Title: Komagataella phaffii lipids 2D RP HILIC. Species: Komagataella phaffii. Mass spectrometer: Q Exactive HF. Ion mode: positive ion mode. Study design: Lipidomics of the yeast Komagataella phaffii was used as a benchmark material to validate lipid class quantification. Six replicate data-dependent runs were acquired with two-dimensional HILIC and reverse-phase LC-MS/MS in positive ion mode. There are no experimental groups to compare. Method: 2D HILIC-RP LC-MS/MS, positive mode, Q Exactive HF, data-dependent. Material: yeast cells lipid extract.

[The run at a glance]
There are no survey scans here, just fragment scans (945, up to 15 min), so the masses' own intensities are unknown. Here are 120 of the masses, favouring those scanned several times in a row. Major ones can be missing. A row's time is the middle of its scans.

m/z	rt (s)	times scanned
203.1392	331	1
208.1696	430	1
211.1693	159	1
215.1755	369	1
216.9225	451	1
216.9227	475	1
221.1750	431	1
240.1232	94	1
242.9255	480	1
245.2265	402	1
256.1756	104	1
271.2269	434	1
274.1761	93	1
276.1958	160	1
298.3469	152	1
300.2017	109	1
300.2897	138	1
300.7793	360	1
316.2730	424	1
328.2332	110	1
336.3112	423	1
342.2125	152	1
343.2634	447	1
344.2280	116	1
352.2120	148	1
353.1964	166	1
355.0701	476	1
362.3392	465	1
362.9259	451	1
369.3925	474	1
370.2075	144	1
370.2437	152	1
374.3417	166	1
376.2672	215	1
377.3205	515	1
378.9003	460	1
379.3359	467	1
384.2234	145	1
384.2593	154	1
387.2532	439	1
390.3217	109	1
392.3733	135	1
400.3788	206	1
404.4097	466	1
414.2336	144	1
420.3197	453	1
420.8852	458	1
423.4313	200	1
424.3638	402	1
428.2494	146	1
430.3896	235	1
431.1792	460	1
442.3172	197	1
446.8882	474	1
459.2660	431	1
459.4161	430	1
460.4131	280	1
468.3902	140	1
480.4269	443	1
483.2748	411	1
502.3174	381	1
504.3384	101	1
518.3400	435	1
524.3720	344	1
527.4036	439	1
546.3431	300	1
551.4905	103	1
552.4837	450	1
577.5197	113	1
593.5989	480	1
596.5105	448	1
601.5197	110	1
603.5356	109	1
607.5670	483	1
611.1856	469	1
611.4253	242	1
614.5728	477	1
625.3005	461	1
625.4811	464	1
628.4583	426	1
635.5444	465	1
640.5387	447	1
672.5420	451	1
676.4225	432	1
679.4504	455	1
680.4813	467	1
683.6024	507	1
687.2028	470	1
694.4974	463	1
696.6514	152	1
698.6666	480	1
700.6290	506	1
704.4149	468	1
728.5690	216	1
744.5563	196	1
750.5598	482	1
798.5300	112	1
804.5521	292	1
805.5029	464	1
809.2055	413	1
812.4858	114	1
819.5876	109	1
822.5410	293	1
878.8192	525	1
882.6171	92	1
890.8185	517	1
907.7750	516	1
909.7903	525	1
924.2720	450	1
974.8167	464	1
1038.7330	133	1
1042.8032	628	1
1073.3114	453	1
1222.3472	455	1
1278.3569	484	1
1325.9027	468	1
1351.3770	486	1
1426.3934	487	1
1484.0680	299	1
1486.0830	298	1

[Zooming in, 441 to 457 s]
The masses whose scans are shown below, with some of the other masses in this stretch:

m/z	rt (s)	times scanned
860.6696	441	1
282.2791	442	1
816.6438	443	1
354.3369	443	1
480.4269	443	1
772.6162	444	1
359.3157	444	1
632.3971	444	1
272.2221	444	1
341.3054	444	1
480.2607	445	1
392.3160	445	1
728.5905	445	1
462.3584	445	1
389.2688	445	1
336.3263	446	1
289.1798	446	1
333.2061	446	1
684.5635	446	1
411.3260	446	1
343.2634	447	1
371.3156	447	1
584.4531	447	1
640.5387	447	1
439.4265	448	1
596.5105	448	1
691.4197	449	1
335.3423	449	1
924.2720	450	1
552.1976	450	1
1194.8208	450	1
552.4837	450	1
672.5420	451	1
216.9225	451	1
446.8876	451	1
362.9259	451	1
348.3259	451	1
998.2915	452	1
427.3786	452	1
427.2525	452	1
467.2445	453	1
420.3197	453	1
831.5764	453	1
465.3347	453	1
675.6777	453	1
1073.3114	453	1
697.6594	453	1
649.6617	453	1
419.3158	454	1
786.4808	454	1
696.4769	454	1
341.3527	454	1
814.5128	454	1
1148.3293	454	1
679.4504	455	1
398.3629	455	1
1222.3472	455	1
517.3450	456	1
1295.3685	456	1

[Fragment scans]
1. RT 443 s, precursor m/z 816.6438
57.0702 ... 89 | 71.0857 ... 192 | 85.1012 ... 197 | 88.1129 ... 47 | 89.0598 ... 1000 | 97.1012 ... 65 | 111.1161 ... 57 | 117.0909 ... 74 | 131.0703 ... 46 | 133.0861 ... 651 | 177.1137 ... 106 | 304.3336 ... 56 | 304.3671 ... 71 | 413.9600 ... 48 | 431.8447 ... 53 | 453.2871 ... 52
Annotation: Likely formula C42H86O13 ([M+NH4]+, ion C42H90NO13+).
Chance of each structure for C42H86O13 [M+NH4]+:
  CCCCCCCCCCCCCCCCCCOCCOCCOCCOCCOCCOCCOCCOCCOCCOCCOCCOCCO 49%
  other 51%
Peak assignments:
  57.0702 C4H9+
  71.0857 C5H11+
  85.1012 C6H13+
  89.0598 C4H9O2+
  97.1012 C7H13+
  111.1161 C8H15+
  117.0909 C6H13O2+
  131.0703 C6H11O3+
  133.0861 C6H13O3+

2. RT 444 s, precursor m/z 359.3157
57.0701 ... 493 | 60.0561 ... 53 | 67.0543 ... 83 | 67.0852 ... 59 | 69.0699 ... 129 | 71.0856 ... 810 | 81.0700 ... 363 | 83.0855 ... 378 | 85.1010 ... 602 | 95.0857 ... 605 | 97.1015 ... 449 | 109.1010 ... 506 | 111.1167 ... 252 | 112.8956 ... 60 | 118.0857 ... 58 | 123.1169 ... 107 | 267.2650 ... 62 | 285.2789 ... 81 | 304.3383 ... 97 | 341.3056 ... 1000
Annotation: MG 18:0, C21H42O4, [M+H]+ (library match).
Peak assignments:
  57.0701 C4H9+
  67.0543 C5H7+
  69.0699 C5H9+
  71.0856 C5H11+
  81.0700 C6H9+
  83.0855 C6H11+
  85.1010 C6H13+
  95.0857 C7H11+
  97.1015 C7H13+
  109.1010 C8H13+
  111.1167 C8H15+
  123.1169 C9H15+
  285.2789 C18H37O2+ loss of C3H6O2
  341.3056 C21H41O3+ loss of H2O

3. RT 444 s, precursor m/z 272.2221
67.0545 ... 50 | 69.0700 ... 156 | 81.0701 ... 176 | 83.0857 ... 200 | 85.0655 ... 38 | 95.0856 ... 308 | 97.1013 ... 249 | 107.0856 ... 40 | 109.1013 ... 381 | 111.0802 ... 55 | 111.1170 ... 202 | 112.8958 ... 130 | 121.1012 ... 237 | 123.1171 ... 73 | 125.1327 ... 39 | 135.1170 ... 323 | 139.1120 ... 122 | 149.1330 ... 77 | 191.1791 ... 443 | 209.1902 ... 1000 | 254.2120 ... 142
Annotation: The ion is C15H30NO3+.
Peak assignments:
  67.0545 C5H7+
  69.0700 C5H9+
  81.0701 C6H9+
  83.0857 C6H11+
  95.0856 C7H11+
  97.1013 C7H13+
  109.1013 C8H13+
  111.0802 C7H11O+
  111.1170 C8H15+
  121.1012 C9H13+
  123.1171 C9H15+
  135.1170 C10H15+
  139.1120 C9H15O+
  149.1330 C11H17+
  191.1791 C14H23+
  209.1902 C14H25O+ loss of CH5NO2
  254.2120 C15H28NO2+ loss of H2O

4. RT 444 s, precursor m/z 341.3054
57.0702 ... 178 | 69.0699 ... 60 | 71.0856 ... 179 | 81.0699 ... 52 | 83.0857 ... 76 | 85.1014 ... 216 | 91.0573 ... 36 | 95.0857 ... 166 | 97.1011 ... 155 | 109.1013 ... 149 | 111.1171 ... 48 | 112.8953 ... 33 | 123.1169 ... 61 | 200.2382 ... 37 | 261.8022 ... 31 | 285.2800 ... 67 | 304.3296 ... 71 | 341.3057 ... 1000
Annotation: Appears at about the same time as scan 2, and together they fit one molecule, C21H42O4, as [M+H]+ there and [M+H-H2O]+ here. That would make the ion C21H41O3+.
Peak assignments:
  57.0702 C4H9+
  69.0699 C5H9+
  71.0856 C5H11+
  81.0699 C6H9+
  83.0857 C6H11+
  85.1014 C6H13+
  95.0857 C7H11+
  97.1011 C7H13+
  109.1013 C8H13+
  111.1171 C8H15+
  123.1169 C9H15+
  285.2800 C18H37O2+ loss of C3H4O
  341.3057 C21H41O3+ precursor

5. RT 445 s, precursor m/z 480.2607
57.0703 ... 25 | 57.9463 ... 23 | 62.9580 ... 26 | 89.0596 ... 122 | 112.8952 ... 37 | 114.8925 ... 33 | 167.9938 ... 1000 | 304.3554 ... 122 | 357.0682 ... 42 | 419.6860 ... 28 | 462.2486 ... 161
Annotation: Losses from the precursor: H2O to 462.2486. Small ions: 89.0596 C4H9O2+. Formula candidates: C26H42NO3S2+, score 0.10.

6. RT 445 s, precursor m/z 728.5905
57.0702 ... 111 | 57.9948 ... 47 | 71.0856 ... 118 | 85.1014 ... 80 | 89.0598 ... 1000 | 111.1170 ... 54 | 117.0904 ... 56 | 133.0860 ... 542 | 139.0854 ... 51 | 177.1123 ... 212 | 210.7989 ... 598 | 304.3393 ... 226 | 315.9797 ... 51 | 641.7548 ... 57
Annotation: Likely formula C38H78O11 ([M+NH4]+, ion C38H82NO11+).
Chance of each structure for C38H78O11 [M+NH4]+:
  CCCCCCCCCCCCCCCCCCOCCOCCOCCOCCOCCOCCOCCOCCOCCOCCO 52%
  other 48%
Peak assignments:
  57.0702 C4H9+
  71.0856 C5H11+
  85.1014 C6H13+
  111.1170 C8H15+
  117.0904 C6H13O2+

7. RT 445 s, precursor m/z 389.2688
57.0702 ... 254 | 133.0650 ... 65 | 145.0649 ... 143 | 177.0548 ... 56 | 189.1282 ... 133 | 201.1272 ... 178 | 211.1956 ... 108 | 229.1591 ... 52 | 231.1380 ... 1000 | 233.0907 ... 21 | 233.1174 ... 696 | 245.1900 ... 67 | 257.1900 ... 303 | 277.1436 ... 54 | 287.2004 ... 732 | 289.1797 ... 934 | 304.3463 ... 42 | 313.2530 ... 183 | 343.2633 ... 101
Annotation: The ion is C24H37O4+.
Peak assignments:
  57.0702 C4H9+
  133.0650 C9H9O+
  145.0649 C10H9O+
  177.0548 C10H9O3+
  189.1282 C13H17O+
  201.1272 C14H17O+
  229.1591 C16H21O+
  231.1380 C15H19O2+
  233.1174 C14H17O3+
  245.1900 C17H25O+
  257.1900 C18H25O+
  277.1436 C16H21O4+
  287.2004 C19H27O2+
  289.1797 C18H25O3+
  313.2530 C22H33O+ loss of C2H4O3
  343.2633 C23H35O2+ loss of CH2O2

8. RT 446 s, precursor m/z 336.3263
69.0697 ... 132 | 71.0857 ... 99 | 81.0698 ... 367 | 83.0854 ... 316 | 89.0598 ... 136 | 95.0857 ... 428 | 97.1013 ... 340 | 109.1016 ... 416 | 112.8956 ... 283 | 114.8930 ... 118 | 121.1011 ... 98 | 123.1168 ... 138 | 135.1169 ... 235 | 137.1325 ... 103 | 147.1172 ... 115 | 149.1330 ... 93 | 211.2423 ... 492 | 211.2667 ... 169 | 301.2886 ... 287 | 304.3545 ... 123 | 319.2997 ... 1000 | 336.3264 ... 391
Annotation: The ion is C22H42NO+.
Peak assignments:
  69.0697 C5H9+
  71.0857 C5H11+
  81.0698 C6H9+
  83.0854 C6H11+
  95.0857 C7H11+
  97.1013 C7H13+
  109.1016 C8H13+
  121.1011 C9H13+
  123.1168 C9H15+
  135.1169 C10H15+
  137.1325 C10H17+
  147.1172 C11H15+
  149.1330 C11H17+
  211.2423 C15H31+
  301.2886 C22H37+ loss of H2O + NH3
  319.2997 C22H39O+ loss of NH3
  336.3264 C22H42NO+ precursor

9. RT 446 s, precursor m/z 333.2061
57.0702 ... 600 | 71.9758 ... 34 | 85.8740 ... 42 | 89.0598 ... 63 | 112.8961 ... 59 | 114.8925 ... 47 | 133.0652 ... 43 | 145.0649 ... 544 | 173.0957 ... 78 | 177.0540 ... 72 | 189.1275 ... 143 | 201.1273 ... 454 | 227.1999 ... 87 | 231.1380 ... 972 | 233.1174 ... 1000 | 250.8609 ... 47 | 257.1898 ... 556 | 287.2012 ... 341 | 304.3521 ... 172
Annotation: The ion is C20H29O4+.
Peak assignments:
  57.0702 C4H9+
  133.0652 C9H9O+
  145.0649 C10H9O+
  173.0957 C12H13O+
  177.0540 C10H9O3+
  189.1275 C13H17O+
  201.1273 C14H17O+
  231.1380 C15H19O2+
  233.1174 C14H17O3+
  257.1898 C18H25O+ loss of C2H4O3
  287.2012 C19H27O2+ loss of CH2O2

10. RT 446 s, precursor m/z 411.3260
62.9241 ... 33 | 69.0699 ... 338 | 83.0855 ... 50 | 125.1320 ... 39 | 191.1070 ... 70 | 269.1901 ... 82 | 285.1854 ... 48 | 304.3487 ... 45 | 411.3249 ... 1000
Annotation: The ion is C28H43O2+.
Peak assignments:
  69.0699 C5H9+
  83.0855 C6H11+
  125.1320 C9H17+
  191.1070 C12H15O2+
  269.1901 C19H25O+
  285.1854 C19H25O2+
  411.3249 C28H43O2+ precursor

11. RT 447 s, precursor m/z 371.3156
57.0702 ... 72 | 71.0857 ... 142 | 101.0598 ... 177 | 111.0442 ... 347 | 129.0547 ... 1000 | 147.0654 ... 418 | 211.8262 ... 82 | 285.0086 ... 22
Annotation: Neutral formula C22H42O4 ([M+H]+); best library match Di(2-ethylhexyl) adipate, SMILES CCCCC(CC)COC(=O)CCCCC(=O)OCC(CC)CCCC.
Peak assignments:
  57.0702 C4H9+
  71.0857 C5H11+
  101.0598 C5H9O2+
  111.0442 C6H7O2+
  129.0547 C6H9O3+
  147.0654 C6H11O4+

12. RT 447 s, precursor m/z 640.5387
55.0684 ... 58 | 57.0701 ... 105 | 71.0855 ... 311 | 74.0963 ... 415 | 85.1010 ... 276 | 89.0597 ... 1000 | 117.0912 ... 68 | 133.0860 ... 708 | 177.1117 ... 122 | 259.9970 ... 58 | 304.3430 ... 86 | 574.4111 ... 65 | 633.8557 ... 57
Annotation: The ion is C34H74NO9+.
Peak assignments:
  57.0701 C4H9+
  71.0855 C5H11+
  85.1010 C6H13+
  117.0912 C6H13O2+

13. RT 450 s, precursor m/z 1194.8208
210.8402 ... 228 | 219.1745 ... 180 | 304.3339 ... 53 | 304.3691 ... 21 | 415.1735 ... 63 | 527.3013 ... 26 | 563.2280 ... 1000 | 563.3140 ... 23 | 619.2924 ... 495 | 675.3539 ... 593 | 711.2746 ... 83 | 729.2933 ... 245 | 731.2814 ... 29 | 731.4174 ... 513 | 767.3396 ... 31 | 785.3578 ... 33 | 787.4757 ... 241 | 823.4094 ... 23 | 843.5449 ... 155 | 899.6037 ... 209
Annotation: Tentative composition C73H112NO12+.
Peak assignments:
  219.1745 C15H23O+
  675.3539 C40H51O9+
  729.2933 C41H45O12+
  731.4174 C44H59O9+
  787.4757 C48H67O9+
  899.6037 C56H83O9+

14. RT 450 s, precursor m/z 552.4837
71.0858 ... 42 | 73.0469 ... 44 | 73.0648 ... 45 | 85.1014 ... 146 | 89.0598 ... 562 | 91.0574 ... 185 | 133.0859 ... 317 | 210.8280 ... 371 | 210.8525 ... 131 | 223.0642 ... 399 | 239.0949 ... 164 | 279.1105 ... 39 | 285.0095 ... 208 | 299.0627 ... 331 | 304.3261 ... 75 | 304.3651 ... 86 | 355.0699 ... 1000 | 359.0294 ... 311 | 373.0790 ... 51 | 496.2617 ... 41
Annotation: The ion is C30H66NO7+. Some main peaks are unassigned, so the spectrum may be mixed.

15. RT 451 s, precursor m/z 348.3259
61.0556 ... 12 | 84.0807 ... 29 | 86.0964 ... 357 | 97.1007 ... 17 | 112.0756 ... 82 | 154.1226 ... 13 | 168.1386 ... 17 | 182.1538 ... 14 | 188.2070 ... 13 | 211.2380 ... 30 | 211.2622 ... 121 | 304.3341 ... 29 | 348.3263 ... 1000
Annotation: The ion is C23H42NO+.
Peak assignments:
  84.0807 C5H10N+
  86.0964 C5H12N+
  97.1007 C7H13+
  112.0756 C6H10NO+
  168.1386 C10H18NO+
  348.3263 C23H42NO+ precursor

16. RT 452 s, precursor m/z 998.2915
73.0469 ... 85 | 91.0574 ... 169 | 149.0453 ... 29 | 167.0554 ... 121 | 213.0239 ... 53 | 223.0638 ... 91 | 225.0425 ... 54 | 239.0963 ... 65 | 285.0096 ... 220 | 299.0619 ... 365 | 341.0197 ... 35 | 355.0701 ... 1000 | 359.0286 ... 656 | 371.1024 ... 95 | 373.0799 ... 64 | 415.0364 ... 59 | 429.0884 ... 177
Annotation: Reads as siloxane background ion.

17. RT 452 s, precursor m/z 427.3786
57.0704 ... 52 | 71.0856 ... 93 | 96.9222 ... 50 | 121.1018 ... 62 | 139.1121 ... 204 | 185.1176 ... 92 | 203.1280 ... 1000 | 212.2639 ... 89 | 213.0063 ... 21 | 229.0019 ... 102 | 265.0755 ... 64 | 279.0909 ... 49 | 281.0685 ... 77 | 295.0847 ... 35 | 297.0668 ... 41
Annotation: Likely formula C26H50O4 ([M+H]+, ion C26H51O4+).
Chance of each structure for C26H50O4 [M+H]+:
  Dioctyl sebacate, CCCCCCCCOC(=O)CCCCCCCCC(=O)OCCCCCCCC 23%
  bis (2ethylhexyl) sebacate, CCCCC(CC)COC(=O)CCCCCCCCC(=O)OCC(CC)CCCC 17%
  bis(2,2,4-trimethylpentyl) decanedioate, CC(C)CC(C)(C)COC(=O)CCCCCCCCC(=O)OCC(C)(C)CC(C)C 6%
  bis(6-methylheptyl) decanedioate, CC(C)CCCCCOC(=O)CCCCCCCCC(=O)OCCCCCC(C)C 5%
  bis(2-propylpentyl) decanedioate, CCCC(CCC)COC(=O)CCCCCCCCC(=O)OCC(CCC)CCC 3%
  other 46%
Peak assignments:
  57.0704 C4H9+
  71.0856 C5H11+
  121.1018 C9H13+
  139.1121 C9H15O+
  185.1176 C10H17O3+
  203.1280 C10H19O4+

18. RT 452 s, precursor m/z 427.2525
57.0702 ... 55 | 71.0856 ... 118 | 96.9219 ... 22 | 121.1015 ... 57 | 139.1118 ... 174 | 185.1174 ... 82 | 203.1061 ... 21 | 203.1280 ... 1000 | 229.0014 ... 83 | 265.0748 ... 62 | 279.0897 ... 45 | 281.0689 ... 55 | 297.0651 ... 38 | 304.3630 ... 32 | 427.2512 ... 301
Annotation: Small ions: 139.1118 C9H15O+, 121.1015 C9H13+, 71.0856 C5H11+, 57.0702 C4H9+. Formula candidates: C23H39O5S+, score 0.10; C19H39O10+, score 0.10.

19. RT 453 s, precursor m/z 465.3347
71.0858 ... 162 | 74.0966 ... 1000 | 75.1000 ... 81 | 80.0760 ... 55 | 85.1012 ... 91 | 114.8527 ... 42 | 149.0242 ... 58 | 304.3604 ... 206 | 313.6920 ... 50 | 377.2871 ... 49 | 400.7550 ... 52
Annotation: Appears at about the same time as scan 17, and together they fit one molecule, C26H50O4, as [M+H]+ there and [M+K]+ here. The ion is then C26H50KO4+.

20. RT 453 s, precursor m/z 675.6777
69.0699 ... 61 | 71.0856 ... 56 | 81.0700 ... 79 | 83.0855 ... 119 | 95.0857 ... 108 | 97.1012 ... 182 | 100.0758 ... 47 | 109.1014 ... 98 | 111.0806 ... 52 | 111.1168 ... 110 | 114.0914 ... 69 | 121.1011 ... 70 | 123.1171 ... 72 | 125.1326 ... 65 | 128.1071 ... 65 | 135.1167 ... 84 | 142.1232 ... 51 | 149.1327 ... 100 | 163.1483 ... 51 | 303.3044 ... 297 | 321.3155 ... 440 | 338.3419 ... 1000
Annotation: The ion is C44H87N2O2+.
Peak assignments:
  69.0699 C5H9+
  71.0856 C5H11+
  81.0700 C6H9+
  83.0855 C6H11+
  95.0857 C7H11+
  97.1012 C7H13+
  100.0758 C5H10NO+
  109.1014 C8H13+
  111.0806 C7H11O+
  111.1168 C8H15+
  114.0914 C6H12NO+
  121.1011 C9H13+
  123.1171 C9H15+
  125.1326 C9H17+
  128.1071 C7H14NO+
  135.1167 C10H15+
  142.1232 C8H16NO+
  149.1327 C11H17+
  163.1483 C12H19+
  303.3044 C22H39+
  321.3155 C22H41O+
  338.3419 C22H44NO+

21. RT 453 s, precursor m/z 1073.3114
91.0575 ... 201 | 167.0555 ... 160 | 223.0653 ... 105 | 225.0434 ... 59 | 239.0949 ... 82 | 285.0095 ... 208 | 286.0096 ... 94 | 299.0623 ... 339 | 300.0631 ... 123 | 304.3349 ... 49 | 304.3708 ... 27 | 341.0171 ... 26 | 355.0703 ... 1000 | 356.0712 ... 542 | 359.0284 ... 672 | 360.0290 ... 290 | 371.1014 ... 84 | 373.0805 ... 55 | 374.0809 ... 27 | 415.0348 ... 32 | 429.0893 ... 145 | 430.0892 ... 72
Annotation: Reads as siloxane background ion.

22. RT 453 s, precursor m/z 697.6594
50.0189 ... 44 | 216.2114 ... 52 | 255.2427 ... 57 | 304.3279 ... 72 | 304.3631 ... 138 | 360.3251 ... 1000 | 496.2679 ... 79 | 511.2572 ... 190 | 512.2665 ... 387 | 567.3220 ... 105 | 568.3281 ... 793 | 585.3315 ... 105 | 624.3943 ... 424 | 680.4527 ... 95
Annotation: The ion is C44H86N2NaO2+. This ion alone may not settle the call. Some main peaks are unassigned, so the spectrum may be mixed.

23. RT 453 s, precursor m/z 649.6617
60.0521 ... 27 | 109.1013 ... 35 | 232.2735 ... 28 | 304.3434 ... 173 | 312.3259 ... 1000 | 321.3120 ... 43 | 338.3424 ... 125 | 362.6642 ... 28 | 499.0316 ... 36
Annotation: Tentative composition C42H85N2O2+.
Peak assignments:
  312.3259 C20H42NO+
  338.3424 C22H44NO+

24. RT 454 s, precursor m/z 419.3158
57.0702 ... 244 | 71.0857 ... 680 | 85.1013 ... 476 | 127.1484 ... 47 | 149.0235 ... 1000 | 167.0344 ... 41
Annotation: The ion is C26H43O4+. Class: Benzene and substituted derivatives.
Peak assignments:
  57.0702 C4H9+
  71.0857 C5H11+
  85.1013 C6H13+
  127.1484 C9H19+
  149.0235 C8H5O3+
  167.0344 C8H7O4+

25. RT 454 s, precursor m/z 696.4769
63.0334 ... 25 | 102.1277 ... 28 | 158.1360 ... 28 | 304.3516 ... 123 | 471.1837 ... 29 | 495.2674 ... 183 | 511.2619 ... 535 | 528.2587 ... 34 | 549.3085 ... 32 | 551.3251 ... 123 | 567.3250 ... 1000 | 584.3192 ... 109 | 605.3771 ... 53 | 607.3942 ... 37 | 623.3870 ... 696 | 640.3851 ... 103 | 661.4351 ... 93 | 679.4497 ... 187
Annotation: Losses from the precursor: NH3 to 679.4497. Formula candidates: C49H62NO2+, score 0.17.

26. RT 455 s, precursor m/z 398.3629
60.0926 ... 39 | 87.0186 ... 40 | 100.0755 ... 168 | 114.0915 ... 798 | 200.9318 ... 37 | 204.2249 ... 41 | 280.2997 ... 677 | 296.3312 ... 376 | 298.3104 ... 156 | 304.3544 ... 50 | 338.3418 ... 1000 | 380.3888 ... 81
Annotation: Likely formula C24H47NO3 ([M+H]+, ion C24H48NO3+).
Peak assignments:
  100.0755 C5H10NO+
  114.0915 C6H12NO+
  280.2997 C19H38N+
  296.3312 C20H42N+
  298.3104 C19H40NO+
  338.3418 C22H44NO+ loss of C2H4O2

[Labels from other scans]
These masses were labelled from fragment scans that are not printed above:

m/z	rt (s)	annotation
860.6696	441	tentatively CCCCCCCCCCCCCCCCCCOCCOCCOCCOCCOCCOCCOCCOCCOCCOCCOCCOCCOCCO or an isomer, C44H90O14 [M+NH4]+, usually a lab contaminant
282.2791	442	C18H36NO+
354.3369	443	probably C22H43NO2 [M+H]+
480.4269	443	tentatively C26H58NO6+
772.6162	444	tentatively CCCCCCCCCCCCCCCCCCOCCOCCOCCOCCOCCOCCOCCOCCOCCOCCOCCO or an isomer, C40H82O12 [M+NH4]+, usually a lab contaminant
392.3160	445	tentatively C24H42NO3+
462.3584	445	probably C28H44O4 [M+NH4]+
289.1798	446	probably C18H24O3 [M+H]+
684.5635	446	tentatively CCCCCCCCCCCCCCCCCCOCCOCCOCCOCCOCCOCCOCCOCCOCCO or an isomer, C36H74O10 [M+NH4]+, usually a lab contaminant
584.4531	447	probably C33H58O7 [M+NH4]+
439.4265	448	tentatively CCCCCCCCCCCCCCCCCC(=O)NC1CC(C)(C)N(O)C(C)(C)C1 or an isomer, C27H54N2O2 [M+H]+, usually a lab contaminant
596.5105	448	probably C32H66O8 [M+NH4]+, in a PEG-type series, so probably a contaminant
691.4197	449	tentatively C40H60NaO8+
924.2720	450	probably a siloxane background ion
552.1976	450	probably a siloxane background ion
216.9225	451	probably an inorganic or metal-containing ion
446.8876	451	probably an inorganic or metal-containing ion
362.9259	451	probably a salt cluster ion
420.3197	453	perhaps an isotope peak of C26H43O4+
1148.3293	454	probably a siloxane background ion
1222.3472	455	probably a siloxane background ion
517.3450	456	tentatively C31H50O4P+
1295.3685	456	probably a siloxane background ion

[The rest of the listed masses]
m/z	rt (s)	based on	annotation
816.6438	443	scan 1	probably C42H86O13 [M+NH4]+, in a PEG-type series, so probably a contaminant
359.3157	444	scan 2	putatively MG 18:0, C21H42O4 [M+H]+
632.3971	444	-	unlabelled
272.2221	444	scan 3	C15H30NO3+
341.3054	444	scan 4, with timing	probably [M+H-H2O]+ of the molecule that gives 359.3157 (putatively MG 18:0)
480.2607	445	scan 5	unlabelled
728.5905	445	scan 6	probably C38H78O11 [M+NH4]+, in a PEG-type series, so probably a contaminant
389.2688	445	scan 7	C24H37O4+
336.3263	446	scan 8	C22H42NO+
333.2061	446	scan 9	C20H29O4+
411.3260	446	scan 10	C28H43O2+
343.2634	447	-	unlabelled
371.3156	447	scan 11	putatively Di(2-ethylhexyl) adipate, C22H42O4 [M+H]+, usually a lab contaminant
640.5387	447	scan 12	C34H74NO9+, in a PEG-type series, so probably a contaminant
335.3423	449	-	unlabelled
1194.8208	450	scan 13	tentatively C73H112NO12+
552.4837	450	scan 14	probably C30H66NO7+ (the spectrum may be mixed), in a PEG-type series, so probably a contaminant
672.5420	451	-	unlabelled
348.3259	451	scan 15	C23H42NO+
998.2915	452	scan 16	probably a siloxane background ion
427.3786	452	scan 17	probably C26H50O4 [M+H]+
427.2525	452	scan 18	unlabelled
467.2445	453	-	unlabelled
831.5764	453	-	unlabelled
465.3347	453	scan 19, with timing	probably [M+K]+ of the molecule that gives 427.3786 (C26H50O4)
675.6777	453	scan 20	C44H87N2O2+
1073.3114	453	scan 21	probably a siloxane background ion
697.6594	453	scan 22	probably C44H86N2NaO2+ (the spectrum may be mixed)
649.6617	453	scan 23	tentatively C42H85N2O2+
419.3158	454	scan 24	C26H43O4+
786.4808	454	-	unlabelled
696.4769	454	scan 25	unlabelled
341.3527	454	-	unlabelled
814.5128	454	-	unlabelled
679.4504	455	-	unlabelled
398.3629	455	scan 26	probably C24H47NO3 [M+H]+

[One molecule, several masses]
- At 444 s, 2 masses probably come from one molecule, putatively MG 18:0 (C21H42O4): 359.3157 [M+H]+ and 341.3054 [M+H-H2O]+.
- At 452 s, 2 masses probably come from one molecule, C26H50O4: 427.3786 [M+H]+ and 465.3347 [M+K]+.